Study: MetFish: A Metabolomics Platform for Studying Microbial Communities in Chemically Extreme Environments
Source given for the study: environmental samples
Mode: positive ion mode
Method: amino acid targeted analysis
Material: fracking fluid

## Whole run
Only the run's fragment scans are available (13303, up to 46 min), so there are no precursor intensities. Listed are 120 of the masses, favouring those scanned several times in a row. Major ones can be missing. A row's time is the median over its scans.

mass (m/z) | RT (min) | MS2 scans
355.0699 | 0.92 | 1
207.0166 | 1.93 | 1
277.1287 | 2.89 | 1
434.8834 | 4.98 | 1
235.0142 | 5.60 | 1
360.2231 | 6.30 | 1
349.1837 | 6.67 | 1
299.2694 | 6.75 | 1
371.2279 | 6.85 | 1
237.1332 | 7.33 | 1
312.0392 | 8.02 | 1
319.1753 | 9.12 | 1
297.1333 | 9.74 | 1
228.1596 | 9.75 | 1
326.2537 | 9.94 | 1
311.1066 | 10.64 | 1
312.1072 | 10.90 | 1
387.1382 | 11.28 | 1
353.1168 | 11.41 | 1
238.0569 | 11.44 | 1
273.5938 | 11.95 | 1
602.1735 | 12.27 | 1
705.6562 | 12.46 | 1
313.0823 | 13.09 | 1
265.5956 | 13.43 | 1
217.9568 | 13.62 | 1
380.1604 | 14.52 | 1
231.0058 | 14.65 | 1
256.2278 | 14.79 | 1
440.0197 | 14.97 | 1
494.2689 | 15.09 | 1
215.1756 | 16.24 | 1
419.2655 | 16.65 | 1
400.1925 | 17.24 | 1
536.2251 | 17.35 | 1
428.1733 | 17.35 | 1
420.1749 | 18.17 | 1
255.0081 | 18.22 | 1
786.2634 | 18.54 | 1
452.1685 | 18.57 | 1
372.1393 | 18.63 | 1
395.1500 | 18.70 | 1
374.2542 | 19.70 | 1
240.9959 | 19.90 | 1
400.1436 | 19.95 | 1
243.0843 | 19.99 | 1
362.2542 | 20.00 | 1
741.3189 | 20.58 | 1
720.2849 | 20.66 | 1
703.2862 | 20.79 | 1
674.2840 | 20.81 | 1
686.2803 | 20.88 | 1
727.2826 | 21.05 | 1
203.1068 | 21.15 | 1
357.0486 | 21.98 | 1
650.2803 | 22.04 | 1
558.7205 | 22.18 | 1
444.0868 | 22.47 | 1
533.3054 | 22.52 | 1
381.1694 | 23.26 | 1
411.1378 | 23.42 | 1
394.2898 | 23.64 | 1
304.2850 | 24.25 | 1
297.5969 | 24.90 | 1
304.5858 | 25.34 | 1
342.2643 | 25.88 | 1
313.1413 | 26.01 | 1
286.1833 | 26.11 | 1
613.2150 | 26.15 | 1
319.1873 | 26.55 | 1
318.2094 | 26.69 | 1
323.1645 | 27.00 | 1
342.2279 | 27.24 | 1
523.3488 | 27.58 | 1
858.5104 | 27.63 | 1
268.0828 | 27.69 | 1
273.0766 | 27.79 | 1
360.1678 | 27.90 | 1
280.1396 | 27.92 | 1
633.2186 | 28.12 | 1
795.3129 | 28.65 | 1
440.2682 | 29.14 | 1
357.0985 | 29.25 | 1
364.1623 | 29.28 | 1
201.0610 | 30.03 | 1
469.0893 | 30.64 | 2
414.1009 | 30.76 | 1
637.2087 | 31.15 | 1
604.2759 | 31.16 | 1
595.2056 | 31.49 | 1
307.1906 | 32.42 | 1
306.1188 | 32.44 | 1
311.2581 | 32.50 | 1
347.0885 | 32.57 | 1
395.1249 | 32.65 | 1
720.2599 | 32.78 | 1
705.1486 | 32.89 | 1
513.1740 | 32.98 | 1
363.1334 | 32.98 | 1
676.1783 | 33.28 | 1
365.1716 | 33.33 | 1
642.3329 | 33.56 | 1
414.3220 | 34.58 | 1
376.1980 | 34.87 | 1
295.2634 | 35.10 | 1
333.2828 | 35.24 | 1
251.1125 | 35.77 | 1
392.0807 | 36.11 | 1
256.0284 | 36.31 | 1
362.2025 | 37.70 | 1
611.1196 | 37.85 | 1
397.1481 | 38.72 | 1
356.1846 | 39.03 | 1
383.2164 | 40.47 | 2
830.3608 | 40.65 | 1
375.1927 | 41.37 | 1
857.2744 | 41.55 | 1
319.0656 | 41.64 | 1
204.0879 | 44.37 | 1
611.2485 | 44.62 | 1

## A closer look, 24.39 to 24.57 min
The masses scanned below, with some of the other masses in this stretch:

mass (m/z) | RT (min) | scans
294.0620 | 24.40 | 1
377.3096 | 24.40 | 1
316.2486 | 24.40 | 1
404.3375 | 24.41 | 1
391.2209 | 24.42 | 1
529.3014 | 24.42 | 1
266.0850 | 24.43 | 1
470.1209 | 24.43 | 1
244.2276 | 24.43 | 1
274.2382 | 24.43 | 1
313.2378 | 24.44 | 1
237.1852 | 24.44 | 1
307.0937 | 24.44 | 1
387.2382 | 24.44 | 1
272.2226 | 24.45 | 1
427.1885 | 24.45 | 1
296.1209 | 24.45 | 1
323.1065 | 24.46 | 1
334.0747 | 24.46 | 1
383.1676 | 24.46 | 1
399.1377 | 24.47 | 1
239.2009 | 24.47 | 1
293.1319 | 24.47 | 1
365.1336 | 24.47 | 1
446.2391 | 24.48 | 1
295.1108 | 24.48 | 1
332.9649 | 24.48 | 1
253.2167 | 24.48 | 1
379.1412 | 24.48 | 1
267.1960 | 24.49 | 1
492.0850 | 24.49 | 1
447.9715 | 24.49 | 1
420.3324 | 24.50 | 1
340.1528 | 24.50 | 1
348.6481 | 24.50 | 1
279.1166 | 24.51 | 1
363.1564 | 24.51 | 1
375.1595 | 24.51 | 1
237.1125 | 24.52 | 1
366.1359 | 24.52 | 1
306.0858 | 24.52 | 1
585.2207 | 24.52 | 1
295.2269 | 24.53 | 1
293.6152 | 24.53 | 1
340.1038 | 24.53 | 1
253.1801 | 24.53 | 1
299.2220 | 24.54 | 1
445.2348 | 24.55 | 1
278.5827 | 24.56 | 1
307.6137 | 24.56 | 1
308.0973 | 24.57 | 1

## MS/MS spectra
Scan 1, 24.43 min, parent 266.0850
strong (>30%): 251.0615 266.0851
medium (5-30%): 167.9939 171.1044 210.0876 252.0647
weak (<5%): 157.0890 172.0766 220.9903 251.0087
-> Likely formula C13H15NO3S ([M+H]+, ion C13H16NO3S+). Class: Naphthalenes.
Peak formulas, by exact mass:
m/z 266.0851 C13H16NO3S+ (precursor)
m/z 251.0615 C12H13NO3S+•
Chance of each structure for C13H15NO3S [M+H]+:
methyl 5-(dimethylamino)naphthalene-1-sulfonate, COS(=O)(=O)c1cccc2c(N(C)C)cccc12, p=11%
something else, p=89%

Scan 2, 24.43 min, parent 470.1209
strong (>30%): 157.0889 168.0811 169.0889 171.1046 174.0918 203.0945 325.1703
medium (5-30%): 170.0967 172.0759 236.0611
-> Reads as calcium adduct ion (CaC18H26N2O10+).

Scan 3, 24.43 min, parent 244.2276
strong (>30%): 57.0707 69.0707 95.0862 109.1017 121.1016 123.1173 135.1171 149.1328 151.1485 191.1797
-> Composition C14H30NO2+; not identified further.
Peak formulas, by exact mass:
m/z 191.1797 C14H23+
m/z 151.1485 C11H19+
m/z 149.1328 C11H17+
m/z 123.1173 C9H15+
m/z 121.1016 C9H13+
m/z 109.1017 C8H13+
m/z 95.0862 C7H11+
m/z 69.0707 C5H9+
m/z 57.0707 C4H9+

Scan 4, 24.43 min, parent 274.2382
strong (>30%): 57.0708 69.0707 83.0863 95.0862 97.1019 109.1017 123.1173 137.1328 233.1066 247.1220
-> Likely formula C15H28O3 ([M+NH4]+, ion C15H32NO3+).
Peak formulas, by exact mass:
m/z 137.1328 C10H17+
m/z 123.1173 C9H15+
m/z 109.1017 C8H13+
m/z 97.1019 C7H13+
m/z 95.0862 C7H11+
m/z 83.0863 C6H11+
m/z 69.0707 C5H9+
m/z 57.0708 C4H9+

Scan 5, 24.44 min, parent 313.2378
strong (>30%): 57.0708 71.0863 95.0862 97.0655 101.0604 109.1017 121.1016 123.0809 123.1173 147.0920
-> Composition C18H33O4+; not identified further.
Peak formulas, by exact mass:
m/z 123.1173 C9H15+
m/z 123.0809 C8H11O+
m/z 121.1016 C9H13+
m/z 109.1017 C8H13+
m/z 101.0604 C5H9O2+
m/z 97.0655 C6H9O+
m/z 95.0862 C7H11+
m/z 71.0863 C5H11+
m/z 57.0708 C4H9+

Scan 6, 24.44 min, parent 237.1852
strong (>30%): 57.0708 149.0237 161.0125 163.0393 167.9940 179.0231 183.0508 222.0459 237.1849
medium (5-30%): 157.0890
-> Composition C15H25O2+; not identified further.

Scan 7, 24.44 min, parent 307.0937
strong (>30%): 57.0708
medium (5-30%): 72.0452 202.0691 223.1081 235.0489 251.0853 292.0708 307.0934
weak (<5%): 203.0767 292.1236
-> Tentative composition C15H19N2OS2+. This ion alone may not settle the call.
Peak formulas, by exact mass:
m/z 307.0934 C15H19N2OS2+ (precursor)
m/z 235.0489 C12H13NS2+•
m/z 202.0691 C12H12NS+
m/z 72.0452 C3H6NO+
m/z 57.0708 C4H9+

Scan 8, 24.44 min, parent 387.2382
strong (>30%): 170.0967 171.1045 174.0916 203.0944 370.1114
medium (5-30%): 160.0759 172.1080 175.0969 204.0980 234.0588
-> No formula scored well. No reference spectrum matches.

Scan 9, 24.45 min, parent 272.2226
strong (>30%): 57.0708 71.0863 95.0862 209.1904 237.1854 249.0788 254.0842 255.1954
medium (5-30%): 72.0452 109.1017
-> Composition C15H30NO3+; not identified further.
Peak formulas, by exact mass:
m/z 237.1854 C15H25O2+
m/z 209.1904 C14H25O+
m/z 109.1017 C8H13+
m/z 95.0862 C7H11+
m/z 71.0863 C5H11+
m/z 57.0708 C4H9+

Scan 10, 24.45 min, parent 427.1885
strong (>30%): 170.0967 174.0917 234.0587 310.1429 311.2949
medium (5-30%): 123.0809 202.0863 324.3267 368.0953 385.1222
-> Small ions: 123.0809 C8H11O+. No formula scored well. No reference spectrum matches.

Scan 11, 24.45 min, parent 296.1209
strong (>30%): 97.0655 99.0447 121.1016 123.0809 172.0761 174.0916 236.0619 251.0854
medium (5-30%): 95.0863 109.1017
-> Small ions: 99.0447 C5H7O2+, 97.0655 C6H9O+, 95.0863 C7H11+. No formula scored well. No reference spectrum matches.

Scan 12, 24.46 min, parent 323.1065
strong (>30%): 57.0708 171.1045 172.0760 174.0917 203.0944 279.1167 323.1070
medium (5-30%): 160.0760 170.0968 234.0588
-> [M+H]+ of C15H18N2O4S; a weak lead is CN(C)c1cccc2c(S(=O)(=O)N(C)CC(=O)O)cccc12 or something close to it. Class: Naphthalenes.
Peak formulas, by exact mass:
m/z 323.1070 C15H19N2O4S+ (precursor)
m/z 279.1167 C14H19N2O2S+
m/z 234.0588 C12H12NO2S+
m/z 203.0944 C12H13NO2+•
m/z 172.0760 C11H10NO+
m/z 160.0760 C10H10NO+
m/z 57.0708 C4H9+

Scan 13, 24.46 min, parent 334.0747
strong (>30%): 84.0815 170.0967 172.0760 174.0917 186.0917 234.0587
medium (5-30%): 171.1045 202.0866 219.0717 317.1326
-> Reads as calcium adduct ion (CaC12H21NO5Cl+).

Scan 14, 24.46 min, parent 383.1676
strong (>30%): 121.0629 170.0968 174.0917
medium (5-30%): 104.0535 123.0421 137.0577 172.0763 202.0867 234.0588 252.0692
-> Tentative composition C17H28NaO8+. This ion alone may not settle the call. Much of the strong signal is not assigned to this ion.

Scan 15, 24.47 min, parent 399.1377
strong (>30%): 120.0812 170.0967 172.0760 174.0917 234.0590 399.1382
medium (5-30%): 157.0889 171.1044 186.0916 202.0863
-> Tentatively CN(C)c1cccc2c(S(=O)(=O)NC(Cc3ccccc3)C(=O)O)cccc12 (C21H22N2O4S, [M+H]+).
Peak formulas, by exact mass:
m/z 399.1382 C21H23N2O4S+ (precursor)
m/z 234.0590 C12H12NO2S+
m/z 202.0863 C12H12NO2+
m/z 186.0916 C12H12NO+
m/z 172.0760 C11H10NO+
m/z 157.0889 C11H11N+•
m/z 120.0812 C8H10N+
Chance of each structure for C21H22N2O4S [M+H]+:
CN(C)c1cccc2c(S(=O)(=O)NC(Cc3ccccc3)C(=O)O)cccc12, p=55%
something else, p=45%

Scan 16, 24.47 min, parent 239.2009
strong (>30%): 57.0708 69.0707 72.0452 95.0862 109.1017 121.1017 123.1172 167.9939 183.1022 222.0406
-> Composition C15H27O2+; not identified further.
Peak formulas, by exact mass:
m/z 123.1172 C9H15+
m/z 121.1017 C9H13+
m/z 109.1017 C8H13+
m/z 95.0862 C7H11+
m/z 69.0707 C5H9+
m/z 57.0708 C4H9+

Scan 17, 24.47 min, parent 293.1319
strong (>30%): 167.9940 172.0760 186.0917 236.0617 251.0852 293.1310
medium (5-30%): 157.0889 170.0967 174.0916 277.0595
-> Precursor loses C3H6 to 251.0852. Ranked ion formulas (unconfirmed): C15H21N2O2S+, score 0.79. The first would be C15H20N2O2S as [M+H]+. Assuming C15H21N2O2S+: peaks explained: 251.0852 C12H15N2O2S+, 186.0917 C12H12NO+, 172.0760 C11H10NO+. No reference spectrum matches.

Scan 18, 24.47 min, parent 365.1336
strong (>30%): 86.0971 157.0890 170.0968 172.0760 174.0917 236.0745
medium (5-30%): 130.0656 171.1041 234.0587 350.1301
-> Reads as calcium adduct ion (CaC17H27NO3S+).

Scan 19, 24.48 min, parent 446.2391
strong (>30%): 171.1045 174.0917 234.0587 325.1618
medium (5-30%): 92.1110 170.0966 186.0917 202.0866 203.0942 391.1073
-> No formula scored well. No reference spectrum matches.

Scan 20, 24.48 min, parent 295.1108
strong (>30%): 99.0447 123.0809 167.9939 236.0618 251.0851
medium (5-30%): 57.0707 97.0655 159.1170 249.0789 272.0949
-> Small ions: 159.1170 C12H15+, 123.0809 C8H11O+, 99.0447 C5H7O2+, 97.0655 C6H9O+, 57.0707 C4H9+. No formula scored well. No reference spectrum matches.

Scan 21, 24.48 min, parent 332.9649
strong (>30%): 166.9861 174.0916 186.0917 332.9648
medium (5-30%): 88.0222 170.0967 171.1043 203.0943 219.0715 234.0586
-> Possibly a dimer of the ion at 166.9861. No formula scored well. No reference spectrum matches.

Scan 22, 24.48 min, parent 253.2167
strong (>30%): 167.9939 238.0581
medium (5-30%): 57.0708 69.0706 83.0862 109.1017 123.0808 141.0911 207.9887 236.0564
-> Likely formula C16H28O2 ([M+H]+, ion C16H29O2+).

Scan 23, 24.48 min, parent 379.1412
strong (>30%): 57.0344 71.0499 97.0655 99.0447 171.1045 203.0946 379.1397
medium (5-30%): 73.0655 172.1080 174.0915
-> Small ions: 99.0447 C5H7O2+, 97.0655 C6H9O+, 73.0655 C4H9O+, 71.0499 C4H7O+, 57.0344 C3H5O+. Ranked ion formulas (unconfirmed): C20H19N4O4+, score 0.21. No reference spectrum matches.

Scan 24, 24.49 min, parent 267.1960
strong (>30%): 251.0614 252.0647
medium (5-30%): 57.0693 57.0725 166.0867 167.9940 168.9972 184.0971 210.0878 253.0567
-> Tentative composition C16H27O3+. The call may need more than this one scan.

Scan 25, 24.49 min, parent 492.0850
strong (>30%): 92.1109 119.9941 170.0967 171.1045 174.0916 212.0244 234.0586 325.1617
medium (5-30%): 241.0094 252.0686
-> No formula scored well. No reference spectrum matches.

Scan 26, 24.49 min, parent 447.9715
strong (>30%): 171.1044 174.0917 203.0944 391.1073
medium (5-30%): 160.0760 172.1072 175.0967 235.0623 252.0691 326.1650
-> No formula scored well. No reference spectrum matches.

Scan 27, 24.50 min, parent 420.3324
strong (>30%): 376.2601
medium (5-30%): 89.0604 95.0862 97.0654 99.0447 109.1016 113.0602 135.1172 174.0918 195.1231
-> Small ions: 135.1172 C10H15+, 113.0602 C6H9O2+, 109.1016 C8H13+, 99.0447 C5H7O2+, 97.0654 C6H9O+, 95.0862 C7H11+, 89.0604 C4H9O2+. No formula scored well. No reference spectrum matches.

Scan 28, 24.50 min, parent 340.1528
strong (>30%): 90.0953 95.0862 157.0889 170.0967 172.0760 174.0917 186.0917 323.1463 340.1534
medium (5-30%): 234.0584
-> Small ions: 95.0862 C7H11+. Ranked ion formulas (unconfirmed): C13H27NO7P+, score 0.41. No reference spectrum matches.

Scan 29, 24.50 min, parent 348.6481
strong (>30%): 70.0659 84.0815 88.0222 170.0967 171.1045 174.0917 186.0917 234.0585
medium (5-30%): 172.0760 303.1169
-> Small ions: 84.0815 C5H10N+, 70.0659 C4H8N+. Possible markers: 84.0815 (lysine or pipecolate immonium), 70.0659 (proline immonium). No formula scored well. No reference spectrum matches.

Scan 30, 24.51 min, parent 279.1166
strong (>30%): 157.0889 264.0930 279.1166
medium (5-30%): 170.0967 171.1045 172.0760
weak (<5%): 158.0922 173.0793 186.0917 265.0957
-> Composition C14H19N2O2S+; not identified further. Class: Naphthalenes.
Peak formulas, by exact mass:
m/z 279.1166 C14H19N2O2S+ (precursor)
m/z 264.0930 C13H16N2O2S+•
m/z 186.0917 C12H12NO+
m/z 172.0760 C11H10NO+
m/z 157.0889 C11H11N+•

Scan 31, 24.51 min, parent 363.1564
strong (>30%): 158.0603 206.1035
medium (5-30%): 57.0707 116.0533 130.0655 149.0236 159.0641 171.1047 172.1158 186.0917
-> Likely formula C19H26N2OS2 ([M+H]+, ion C19H27N2OS2+). Class: Quinolines and derivatives.
Peak formulas, by exact mass:
m/z 206.1035 C9H20NS2+
m/z 186.0917 C12H12NO+
m/z 172.1158 C9H18NS+
m/z 158.0603 C10H8NO+
m/z 130.0655 C9H8N+
m/z 116.0533 C5H10NS+
m/z 57.0707 C4H9+
Chance of each structure for C19H26N2OS2 [M+H]+:
(8-hydroxyquinolin-7-yl)methyl N,N-dibutylcarbamodithioate, CCCCN(CCCC)C(=S)SCc1ccc2cccnc2c1O, p=49%
something else, p=51%

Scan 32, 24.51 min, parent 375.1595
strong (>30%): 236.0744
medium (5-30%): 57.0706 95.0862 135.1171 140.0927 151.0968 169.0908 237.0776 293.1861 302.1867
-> Small ions: 135.1171 C10H15+, 95.0862 C7H11+, 57.0706 C4H9+. No formula scored well. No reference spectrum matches.

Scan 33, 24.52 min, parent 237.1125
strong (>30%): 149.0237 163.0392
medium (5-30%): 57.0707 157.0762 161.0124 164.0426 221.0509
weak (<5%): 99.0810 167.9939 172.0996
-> Ranked ion formulas (unconfirmed): C13H17O4+, score 0.70. The first would be C13H16O4 as [M+H]+. Assuming C13H17O4+: assigned product ions: 163.0392 C9H7O3+, 149.0237 C8H5O3+, 99.0810 C6H11O+, 57.0707 C4H9+. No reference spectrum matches.

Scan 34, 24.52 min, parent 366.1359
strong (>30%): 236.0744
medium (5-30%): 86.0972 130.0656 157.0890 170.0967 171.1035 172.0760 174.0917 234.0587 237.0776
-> Small ions: 130.0656 C9H8N+, 86.0972 C5H12N+. Possible markers: 130.0656 (indole methylene). No formula scored well. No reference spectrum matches.

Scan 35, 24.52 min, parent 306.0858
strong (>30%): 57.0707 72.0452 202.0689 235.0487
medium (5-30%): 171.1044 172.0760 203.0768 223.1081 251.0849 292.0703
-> Small ions: 72.0452 C3H6NO+, 57.0707 C4H9+. No formula scored well. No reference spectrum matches.

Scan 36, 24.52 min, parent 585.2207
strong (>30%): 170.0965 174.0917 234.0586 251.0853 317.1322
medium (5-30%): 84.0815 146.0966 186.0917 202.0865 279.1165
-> Small ions: 146.0966 C10H12N+, 84.0815 C5H10N+. Possible markers: 84.0815 (lysine or pipecolate immonium). No formula scored well. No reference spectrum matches.

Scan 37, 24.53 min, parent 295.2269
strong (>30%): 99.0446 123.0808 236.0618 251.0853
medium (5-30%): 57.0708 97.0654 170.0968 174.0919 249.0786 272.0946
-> Tentative composition C18H31O3+. Much of the strong signal is not assigned to this ion.

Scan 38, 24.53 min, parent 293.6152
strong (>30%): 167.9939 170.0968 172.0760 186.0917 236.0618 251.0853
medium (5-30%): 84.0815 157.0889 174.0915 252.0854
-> Small ions: 84.0815 C5H10N+. Possible markers: 84.0815 (lysine or pipecolate immonium). No formula scored well. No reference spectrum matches.

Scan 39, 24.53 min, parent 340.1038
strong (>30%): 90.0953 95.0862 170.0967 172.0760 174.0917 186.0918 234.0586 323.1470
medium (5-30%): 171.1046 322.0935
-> Level 4: C15H17NO8 | [M+H]+.
Peak formulas, by exact mass:
m/z 322.0935 C15H16NO7+
m/z 186.0918 C12H12NO+
m/z 172.0760 C11H10NO+
m/z 95.0862 C7H11+

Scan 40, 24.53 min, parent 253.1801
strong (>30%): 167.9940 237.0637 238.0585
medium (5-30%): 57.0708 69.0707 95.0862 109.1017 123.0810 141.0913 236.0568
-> Likely formula C15H24O3 ([M+H]+, ion C15H25O3+).

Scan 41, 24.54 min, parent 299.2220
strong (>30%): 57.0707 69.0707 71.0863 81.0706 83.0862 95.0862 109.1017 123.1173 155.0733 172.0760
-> Small ions: 123.1173 C9H15+, 109.1017 C8H13+, 95.0862 C7H11+, 83.0862 C6H11+, 81.0706 C6H9+, 71.0863 C5H11+, 69.0707 C5H9+, 57.0707 C4H9+. No formula scored well. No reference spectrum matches.

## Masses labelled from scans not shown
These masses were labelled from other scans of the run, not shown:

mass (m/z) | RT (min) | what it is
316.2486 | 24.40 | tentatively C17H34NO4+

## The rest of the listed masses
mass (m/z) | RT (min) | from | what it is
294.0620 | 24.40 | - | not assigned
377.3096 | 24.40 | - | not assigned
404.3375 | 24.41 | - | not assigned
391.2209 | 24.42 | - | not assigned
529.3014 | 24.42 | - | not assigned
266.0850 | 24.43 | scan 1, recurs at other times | probably C13H15NO3S [M+H]+ (perhaps background, or a peak's tail)
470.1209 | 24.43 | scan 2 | probably a calcium adduct ion
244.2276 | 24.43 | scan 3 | C14H30NO2+
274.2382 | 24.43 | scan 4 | probably C15H28O3 [M+NH4]+
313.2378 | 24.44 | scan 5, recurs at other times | C18H33O4+ (perhaps background, or a peak's tail)
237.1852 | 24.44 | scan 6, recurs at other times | probably C15H25O2+ (perhaps background, or a peak's tail)
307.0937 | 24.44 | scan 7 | tentatively C15H19N2OS2+
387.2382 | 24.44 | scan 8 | not assigned
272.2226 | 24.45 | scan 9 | C15H30NO3+
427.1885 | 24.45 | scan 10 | not assigned
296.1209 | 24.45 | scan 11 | not assigned
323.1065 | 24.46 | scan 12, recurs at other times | tentatively CN(C)c1cccc2c(S(=O)(=O)N(C)CC(=O)O)cccc12 or an isomer, C15H18N2O4S [M+H]+ (perhaps background, or a peak's tail)
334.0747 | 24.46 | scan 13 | probably a calcium adduct ion
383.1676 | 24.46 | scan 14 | tentatively C17H28NaO8+ (the spectrum may be mixed)
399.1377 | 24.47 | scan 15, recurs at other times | tentatively CN(C)c1cccc2c(S(=O)(=O)NC(Cc3ccccc3)C(=O)O)cccc12, C21H22N2O4S [M+H]+ (perhaps background, or a peak's tail)
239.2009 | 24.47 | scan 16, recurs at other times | C15H27O2+ (perhaps background, or a peak's tail)
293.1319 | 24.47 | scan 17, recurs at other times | not assigned (perhaps background, or a peak's tail)
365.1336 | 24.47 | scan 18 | probably a calcium adduct ion
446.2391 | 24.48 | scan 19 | not assigned
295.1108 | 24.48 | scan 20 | not assigned
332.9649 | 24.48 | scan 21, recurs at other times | not assigned (perhaps background, or a peak's tail)
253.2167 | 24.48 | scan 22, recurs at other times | probably C16H28O2 [M+H]+ (perhaps background, or a peak's tail)
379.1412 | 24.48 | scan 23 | not assigned
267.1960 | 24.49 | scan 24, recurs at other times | tentatively C16H27O3+ (perhaps background, or a peak's tail)
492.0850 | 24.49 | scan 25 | not assigned
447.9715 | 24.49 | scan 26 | not assigned
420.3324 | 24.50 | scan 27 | not assigned
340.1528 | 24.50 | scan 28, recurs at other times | not assigned (perhaps background, or a peak's tail)
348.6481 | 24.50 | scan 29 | not assigned
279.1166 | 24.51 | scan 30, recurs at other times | C14H19N2O2S+ (perhaps background, or a peak's tail)
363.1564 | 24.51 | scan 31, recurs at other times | probably C19H26N2OS2 [M+H]+ (perhaps background, or a peak's tail)
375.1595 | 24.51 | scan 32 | not assigned
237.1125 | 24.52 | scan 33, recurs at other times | not assigned (perhaps background, or a peak's tail)
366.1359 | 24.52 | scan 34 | not assigned
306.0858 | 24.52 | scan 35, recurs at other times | not assigned (perhaps background, or a peak's tail)
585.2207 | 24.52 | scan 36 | not assigned
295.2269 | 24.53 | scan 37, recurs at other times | tentatively C18H31O3+ (the spectrum may be mixed) (perhaps background, or a peak's tail)
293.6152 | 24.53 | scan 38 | not assigned
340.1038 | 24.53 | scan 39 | probably C15H17NO8 [M+H]+
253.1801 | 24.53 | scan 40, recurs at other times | probably C15H24O3 [M+H]+ (perhaps background, or a peak's tail)
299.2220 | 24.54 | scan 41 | not assigned
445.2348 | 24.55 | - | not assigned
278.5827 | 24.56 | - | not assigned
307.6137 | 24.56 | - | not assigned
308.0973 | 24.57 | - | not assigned